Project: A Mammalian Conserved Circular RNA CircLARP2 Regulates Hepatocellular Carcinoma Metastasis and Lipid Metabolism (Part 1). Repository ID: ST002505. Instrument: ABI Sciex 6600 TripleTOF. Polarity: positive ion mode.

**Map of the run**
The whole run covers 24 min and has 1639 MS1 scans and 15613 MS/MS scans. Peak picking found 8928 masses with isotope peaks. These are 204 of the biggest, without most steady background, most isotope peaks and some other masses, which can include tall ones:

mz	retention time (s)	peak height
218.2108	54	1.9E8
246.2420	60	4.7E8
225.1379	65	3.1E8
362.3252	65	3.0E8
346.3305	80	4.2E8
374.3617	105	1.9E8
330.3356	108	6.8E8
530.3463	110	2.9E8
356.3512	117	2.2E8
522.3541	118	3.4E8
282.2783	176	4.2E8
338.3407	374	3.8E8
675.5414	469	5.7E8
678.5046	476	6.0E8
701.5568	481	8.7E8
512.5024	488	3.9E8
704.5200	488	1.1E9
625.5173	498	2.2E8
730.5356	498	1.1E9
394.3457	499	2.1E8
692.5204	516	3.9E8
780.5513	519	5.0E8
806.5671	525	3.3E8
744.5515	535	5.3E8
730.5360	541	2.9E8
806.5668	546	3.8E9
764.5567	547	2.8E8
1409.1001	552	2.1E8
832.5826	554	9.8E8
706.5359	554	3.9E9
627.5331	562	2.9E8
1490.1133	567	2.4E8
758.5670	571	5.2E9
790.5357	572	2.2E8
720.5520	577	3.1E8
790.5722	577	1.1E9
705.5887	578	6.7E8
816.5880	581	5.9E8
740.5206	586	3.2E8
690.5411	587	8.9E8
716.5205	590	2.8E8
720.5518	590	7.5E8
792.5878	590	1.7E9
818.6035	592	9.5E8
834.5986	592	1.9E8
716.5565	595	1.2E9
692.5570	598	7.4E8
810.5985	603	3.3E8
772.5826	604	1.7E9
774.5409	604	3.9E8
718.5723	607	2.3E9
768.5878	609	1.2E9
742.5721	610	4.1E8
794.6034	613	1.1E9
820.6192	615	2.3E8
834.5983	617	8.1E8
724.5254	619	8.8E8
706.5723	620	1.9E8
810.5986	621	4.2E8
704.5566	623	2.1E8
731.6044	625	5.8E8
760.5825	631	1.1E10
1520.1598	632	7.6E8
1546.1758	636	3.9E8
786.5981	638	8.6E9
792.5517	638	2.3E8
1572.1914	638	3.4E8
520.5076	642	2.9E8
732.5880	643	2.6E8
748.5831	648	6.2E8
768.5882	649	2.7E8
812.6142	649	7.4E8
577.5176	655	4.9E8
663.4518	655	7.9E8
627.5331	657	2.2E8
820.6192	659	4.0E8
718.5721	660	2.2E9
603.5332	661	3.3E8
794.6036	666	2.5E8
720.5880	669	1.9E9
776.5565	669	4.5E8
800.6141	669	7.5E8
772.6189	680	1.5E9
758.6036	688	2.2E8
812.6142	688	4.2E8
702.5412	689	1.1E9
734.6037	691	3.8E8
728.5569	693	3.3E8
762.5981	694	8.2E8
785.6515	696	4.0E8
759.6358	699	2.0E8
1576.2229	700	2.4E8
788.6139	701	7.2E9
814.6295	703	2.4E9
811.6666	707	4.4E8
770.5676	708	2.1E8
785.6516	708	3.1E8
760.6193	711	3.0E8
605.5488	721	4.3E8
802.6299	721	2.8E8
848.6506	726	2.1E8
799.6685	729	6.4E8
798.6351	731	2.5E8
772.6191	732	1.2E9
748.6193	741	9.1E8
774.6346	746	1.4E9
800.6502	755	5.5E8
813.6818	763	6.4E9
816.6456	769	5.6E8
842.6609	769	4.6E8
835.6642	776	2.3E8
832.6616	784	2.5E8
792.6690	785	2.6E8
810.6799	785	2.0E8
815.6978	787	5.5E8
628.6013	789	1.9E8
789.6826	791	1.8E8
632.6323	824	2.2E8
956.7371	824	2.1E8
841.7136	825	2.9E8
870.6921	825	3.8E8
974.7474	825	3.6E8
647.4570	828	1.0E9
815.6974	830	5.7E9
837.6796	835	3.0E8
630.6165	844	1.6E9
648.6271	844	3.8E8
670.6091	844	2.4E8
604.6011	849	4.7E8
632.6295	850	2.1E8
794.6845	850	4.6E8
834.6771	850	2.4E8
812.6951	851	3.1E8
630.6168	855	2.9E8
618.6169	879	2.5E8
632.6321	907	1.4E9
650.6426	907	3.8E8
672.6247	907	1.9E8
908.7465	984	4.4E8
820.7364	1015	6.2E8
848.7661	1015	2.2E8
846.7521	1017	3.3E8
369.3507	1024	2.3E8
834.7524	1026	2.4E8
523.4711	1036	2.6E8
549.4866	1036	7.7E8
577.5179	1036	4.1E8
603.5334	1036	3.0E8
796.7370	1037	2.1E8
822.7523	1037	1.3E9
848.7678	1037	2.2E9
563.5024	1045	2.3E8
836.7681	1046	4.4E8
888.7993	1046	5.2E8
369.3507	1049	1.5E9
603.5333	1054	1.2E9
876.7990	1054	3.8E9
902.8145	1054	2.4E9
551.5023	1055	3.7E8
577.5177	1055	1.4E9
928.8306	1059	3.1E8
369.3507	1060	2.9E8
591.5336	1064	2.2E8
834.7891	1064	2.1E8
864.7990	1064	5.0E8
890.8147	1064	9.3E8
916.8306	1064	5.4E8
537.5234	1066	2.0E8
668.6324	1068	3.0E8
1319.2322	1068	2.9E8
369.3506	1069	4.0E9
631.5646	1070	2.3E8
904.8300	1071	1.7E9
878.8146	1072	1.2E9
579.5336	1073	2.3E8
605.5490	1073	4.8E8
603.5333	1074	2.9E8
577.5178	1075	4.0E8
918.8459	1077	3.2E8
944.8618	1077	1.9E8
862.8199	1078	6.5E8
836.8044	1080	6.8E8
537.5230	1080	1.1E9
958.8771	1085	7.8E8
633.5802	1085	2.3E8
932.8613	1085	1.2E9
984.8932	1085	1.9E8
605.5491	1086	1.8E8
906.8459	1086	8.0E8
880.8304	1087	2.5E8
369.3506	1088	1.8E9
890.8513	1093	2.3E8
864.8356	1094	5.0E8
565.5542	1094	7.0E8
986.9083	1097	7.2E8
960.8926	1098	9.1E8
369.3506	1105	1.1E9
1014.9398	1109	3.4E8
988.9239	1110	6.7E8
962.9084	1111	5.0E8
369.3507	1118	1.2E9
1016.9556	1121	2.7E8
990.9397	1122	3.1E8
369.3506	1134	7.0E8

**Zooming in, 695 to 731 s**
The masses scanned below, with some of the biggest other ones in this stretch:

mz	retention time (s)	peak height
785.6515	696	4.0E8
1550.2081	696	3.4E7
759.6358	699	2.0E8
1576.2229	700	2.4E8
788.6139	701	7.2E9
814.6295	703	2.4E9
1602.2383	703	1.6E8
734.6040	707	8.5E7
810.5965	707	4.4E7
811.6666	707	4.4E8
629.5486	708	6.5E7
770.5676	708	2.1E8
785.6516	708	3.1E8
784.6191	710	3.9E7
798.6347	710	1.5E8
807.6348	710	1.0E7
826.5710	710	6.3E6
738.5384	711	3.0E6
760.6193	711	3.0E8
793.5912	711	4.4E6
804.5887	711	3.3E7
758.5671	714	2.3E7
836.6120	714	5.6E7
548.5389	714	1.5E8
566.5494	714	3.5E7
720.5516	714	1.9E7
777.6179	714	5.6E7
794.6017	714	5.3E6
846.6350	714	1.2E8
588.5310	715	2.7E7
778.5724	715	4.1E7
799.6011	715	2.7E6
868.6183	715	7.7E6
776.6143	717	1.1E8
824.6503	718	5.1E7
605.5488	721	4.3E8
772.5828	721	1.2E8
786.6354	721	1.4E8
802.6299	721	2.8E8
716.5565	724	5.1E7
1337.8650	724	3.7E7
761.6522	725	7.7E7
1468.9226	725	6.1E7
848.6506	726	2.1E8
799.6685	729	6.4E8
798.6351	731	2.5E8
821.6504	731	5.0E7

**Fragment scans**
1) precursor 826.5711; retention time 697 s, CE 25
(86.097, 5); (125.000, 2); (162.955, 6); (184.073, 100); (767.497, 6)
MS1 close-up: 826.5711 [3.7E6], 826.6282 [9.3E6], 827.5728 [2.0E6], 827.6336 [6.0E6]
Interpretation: Likely the lipid PC 36:1 (C44H86NO8P, [M+K]+). This ion alone may not settle the call. The spectrum may be mixed.

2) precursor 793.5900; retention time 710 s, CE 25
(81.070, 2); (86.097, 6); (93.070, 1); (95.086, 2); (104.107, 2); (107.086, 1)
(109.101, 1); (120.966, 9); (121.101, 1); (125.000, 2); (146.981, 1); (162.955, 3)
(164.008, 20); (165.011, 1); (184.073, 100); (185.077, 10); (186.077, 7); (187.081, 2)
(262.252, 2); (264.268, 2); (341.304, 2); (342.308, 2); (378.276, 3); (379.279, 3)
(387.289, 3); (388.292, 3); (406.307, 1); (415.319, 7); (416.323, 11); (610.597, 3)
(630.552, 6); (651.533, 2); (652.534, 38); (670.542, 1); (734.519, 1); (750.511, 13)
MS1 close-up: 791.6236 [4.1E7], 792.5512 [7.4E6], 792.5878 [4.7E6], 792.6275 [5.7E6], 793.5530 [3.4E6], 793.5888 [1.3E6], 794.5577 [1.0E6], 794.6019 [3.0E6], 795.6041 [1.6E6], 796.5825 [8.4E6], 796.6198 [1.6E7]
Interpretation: Tentatively the lipid PC O-38:6 (C46H82NO7P, [M+H]+). What was isolated is the M+1 isotope of that ion. The spectrum may be mixed.

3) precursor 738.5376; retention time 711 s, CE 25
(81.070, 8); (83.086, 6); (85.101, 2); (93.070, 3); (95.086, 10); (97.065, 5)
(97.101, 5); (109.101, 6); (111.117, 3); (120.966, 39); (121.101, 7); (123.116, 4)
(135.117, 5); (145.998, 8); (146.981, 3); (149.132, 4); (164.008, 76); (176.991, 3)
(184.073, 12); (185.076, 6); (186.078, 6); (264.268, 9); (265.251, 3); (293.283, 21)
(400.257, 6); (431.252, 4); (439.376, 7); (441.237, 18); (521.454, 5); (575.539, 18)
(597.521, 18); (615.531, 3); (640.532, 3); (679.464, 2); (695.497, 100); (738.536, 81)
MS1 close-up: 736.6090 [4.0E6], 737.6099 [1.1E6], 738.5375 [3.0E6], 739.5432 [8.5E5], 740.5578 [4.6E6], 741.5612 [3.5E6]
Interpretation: Precursor loses C2H8NO4P to 597.521. Fragments with one fitting formula: 121.101 C9H13+, 109.101 C8H13+, 95.086 C7H11+, 83.086 C6H11+, 81.070 C6H9+. No confident formula. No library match.

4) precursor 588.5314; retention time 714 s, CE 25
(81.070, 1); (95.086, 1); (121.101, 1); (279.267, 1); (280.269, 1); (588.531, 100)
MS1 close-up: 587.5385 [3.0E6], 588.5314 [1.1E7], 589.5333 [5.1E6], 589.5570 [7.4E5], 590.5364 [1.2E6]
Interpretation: Tentative composition C36H71NNaO3+.

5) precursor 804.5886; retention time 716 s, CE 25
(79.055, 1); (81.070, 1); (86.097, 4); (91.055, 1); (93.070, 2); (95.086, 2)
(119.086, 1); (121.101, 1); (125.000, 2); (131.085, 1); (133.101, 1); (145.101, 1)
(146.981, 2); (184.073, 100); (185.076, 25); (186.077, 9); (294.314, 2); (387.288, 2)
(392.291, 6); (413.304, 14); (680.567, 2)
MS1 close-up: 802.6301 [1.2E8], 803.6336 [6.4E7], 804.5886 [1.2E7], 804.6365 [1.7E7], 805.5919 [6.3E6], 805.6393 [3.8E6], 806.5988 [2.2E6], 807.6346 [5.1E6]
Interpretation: Ion formula C47H83NO7P+; adduct and structure open. Class: Glycerophospholipids.

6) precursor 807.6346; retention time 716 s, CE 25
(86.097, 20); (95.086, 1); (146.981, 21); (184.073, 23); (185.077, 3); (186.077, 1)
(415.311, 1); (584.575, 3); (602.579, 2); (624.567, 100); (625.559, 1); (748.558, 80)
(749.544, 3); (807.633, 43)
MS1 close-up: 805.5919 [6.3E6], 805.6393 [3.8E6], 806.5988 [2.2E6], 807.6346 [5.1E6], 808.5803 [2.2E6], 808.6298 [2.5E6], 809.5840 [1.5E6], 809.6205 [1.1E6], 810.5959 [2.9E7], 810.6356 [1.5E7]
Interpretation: Lipid SM 40:2;O2 (C45H89N2O6P, [M+Na]+); chains and positions are not fixed.

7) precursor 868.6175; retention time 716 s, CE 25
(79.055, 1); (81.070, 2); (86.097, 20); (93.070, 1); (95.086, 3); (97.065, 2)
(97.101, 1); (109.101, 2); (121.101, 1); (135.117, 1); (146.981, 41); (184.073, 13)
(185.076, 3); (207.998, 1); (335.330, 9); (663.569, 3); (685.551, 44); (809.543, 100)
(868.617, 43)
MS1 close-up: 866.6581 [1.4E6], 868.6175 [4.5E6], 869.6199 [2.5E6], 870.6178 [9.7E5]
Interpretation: Ion formula C50H88NNaO7P+; adduct and structure open. Class: Glycerophospholipids. This ion alone may not settle the call.

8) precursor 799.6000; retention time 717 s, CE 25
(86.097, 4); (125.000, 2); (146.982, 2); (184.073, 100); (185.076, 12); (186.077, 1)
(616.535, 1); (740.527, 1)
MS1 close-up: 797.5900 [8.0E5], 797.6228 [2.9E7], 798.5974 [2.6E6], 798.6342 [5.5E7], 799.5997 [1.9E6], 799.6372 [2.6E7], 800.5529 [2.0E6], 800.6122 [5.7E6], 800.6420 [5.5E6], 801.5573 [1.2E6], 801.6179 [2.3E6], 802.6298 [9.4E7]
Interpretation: Tentative composition C45H85NO8P+. The spectrum may be mixed.

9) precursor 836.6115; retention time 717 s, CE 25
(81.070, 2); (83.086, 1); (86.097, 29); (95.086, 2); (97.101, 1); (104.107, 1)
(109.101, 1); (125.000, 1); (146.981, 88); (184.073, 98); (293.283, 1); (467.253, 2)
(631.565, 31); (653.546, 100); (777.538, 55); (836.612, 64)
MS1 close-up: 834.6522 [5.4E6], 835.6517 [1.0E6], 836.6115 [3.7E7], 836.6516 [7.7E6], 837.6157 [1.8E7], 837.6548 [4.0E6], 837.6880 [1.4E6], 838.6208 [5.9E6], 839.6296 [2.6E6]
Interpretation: Ion formula C46H88NNaO8P+; adduct and structure open. Class: Glycerophospholipids. This ion alone may not settle the call.

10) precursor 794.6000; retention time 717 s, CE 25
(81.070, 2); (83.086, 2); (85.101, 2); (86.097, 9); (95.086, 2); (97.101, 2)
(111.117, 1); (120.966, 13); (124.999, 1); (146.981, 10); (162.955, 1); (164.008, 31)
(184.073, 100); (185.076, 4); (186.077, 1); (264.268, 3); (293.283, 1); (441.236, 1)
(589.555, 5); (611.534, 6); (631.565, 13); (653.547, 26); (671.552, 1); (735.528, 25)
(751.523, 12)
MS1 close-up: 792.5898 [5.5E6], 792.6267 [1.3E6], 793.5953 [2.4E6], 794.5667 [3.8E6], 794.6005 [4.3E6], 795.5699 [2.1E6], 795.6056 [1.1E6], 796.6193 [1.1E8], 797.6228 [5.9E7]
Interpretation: Ion formula C44H86NNaO7P+; adduct and structure open. Class: Glycerophospholipids. This ion alone may not settle the call.

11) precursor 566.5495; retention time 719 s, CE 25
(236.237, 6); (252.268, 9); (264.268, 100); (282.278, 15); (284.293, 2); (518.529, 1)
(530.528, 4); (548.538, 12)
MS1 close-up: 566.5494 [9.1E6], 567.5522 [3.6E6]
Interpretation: [M+H]+ of Cer 18:1;O2/18:0, C36H71NO3 (rule-based lipid annotation).

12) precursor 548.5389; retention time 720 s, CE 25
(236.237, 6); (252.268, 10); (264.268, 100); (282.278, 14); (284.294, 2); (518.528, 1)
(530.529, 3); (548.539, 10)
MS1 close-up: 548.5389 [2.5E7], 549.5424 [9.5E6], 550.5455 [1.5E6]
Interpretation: Elutes with scan 11, and together they fit one molecule, C36H71NO3, as [M+H]+ there and [M+H-H2O]+ here. Cer 18:1;O2/18:0, C36H71NO3, [M+H-H2O]+; ceramide by its class-specific fragments. Double-bond positions are not determined.

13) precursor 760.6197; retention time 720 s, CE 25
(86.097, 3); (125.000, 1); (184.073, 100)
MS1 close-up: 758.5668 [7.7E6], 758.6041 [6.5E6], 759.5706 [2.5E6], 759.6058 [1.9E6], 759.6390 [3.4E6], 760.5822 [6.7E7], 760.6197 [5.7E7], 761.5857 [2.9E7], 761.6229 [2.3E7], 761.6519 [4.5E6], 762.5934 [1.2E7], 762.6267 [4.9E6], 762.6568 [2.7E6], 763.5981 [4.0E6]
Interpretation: Lipid PC O-35:1 (C43H86NO7P, [M+H]+); chains and positions are not fixed.

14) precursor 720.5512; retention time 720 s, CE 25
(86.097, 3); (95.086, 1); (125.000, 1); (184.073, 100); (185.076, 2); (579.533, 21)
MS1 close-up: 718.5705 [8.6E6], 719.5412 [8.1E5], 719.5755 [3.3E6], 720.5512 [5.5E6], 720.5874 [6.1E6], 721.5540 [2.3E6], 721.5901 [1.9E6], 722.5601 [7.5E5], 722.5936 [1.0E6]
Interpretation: Ion formula C39H79NO8P+; adduct and structure open. Class: Glycerophospholipids.

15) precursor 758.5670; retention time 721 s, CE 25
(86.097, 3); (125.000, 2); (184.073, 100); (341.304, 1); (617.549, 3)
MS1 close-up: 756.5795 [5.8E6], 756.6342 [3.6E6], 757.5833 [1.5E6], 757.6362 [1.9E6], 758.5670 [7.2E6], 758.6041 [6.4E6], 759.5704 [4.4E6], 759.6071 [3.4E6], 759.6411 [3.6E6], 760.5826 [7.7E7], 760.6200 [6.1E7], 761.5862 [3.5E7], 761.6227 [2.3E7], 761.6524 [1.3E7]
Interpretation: PC 34:2, C42H80NO8P, [M+H]+; phosphatidylcholine by its class-specific fragments.

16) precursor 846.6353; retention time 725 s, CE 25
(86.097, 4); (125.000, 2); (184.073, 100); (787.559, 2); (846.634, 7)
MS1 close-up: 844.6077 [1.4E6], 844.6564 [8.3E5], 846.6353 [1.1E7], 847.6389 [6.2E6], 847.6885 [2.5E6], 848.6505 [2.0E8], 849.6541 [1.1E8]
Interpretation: C50H89NO7P+; most likely C50H88NO7P as [M+H]+. No structure assigned. Class: Glycerophospholipids.

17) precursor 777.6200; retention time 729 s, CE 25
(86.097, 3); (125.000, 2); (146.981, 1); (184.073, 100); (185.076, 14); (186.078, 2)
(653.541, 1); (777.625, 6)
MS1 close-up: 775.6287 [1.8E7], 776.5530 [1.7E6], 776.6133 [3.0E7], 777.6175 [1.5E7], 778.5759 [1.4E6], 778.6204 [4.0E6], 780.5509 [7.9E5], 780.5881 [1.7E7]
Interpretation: Likely the lipid PC 35:0 (C43H86NO8P, [M+H]+). What was isolated is the M+1 isotope of that ion.

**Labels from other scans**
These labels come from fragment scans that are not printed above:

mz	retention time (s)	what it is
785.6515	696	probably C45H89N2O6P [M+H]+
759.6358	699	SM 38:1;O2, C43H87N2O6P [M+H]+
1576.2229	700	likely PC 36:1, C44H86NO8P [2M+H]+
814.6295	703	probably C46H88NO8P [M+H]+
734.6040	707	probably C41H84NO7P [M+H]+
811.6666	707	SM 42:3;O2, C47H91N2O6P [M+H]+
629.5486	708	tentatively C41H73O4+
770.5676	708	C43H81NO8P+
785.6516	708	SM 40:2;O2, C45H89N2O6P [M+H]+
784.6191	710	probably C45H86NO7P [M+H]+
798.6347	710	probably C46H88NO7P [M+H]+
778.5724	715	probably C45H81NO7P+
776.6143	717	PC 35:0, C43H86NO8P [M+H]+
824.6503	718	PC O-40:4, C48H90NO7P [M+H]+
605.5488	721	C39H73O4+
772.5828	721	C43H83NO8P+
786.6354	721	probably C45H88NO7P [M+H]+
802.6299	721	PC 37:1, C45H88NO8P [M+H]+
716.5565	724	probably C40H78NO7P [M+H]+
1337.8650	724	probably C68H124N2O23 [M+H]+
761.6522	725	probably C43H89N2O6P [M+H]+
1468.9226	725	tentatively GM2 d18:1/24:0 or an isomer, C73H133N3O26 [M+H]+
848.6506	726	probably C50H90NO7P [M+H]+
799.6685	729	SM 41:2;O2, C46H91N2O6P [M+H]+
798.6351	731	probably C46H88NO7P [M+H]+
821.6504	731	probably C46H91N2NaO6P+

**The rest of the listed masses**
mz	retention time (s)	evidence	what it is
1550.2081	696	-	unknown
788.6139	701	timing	probably [M+H]+ of the molecule that gives 1576.2229 (likely PC 36:1)
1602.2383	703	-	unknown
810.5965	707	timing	probably [M+Na]+ of the molecule that gives 826.5710 (likely PC 36:1)
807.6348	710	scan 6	SM 40:2;O2, C45H89N2O6P [M+Na]+
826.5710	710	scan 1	likely PC 36:1, C44H86NO8P [M+K]+ (the spectrum may be mixed)
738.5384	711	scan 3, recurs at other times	unknown (perhaps background, or a peak's tail)
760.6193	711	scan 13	PC O-35:1, C43H86NO7P [M+H]+
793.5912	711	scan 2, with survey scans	probably an isotope peak of 792.5881
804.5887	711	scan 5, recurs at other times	C47H83NO7P+ (perhaps background, or a peak's tail)
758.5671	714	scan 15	PC 34:2, C42H80NO8P [M+H]+
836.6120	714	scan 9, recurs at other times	probably C46H88NNaO8P+ (perhaps background, or a peak's tail)
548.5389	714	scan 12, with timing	probably [M+H-H2O]+ of the molecule that gives 566.5494 (Cer 18:1;O2/18:0)
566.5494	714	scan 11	Cer 18:1;O2/18:0, C36H71NO3 [M+H]+
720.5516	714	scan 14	C39H79NO8P+
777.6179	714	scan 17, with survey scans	probably an isotope peak of 776.6143
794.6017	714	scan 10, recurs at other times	probably C44H86NNaO7P+ (perhaps background, or a peak's tail)
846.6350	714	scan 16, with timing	probably C50H88NO7P [M+H]+, though it may just be [M+Na]+ of the molecule that gives 824.6503 (PC O-40:4)
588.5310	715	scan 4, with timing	probably [M+Na]+ of the molecule that gives 566.5494 (Cer 18:1;O2/18:0)
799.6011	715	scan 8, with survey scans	probably an isotope peak of 798.5981
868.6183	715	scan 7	probably C50H88NNaO7P+

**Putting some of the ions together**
- At 700 s, 2 masses probably come from one molecule, likely PC 36:1 (C44H86NO8P): 1576.2229 [2M+H]+ and 788.6139 [M+H]+.
- At 710 s, 2 masses probably come from one molecule, likely PC 36:1 (C44H86NO8P): 826.5710 [M+K]+ and 810.5965 [M+Na]+.
- At 714 s, 3 masses probably come from one molecule, Cer 18:1;O2/18:0 (C36H71NO3): 566.5494 [M+H]+, 588.5310 [M+Na]+ and 548.5389 [M+H-H2O]+.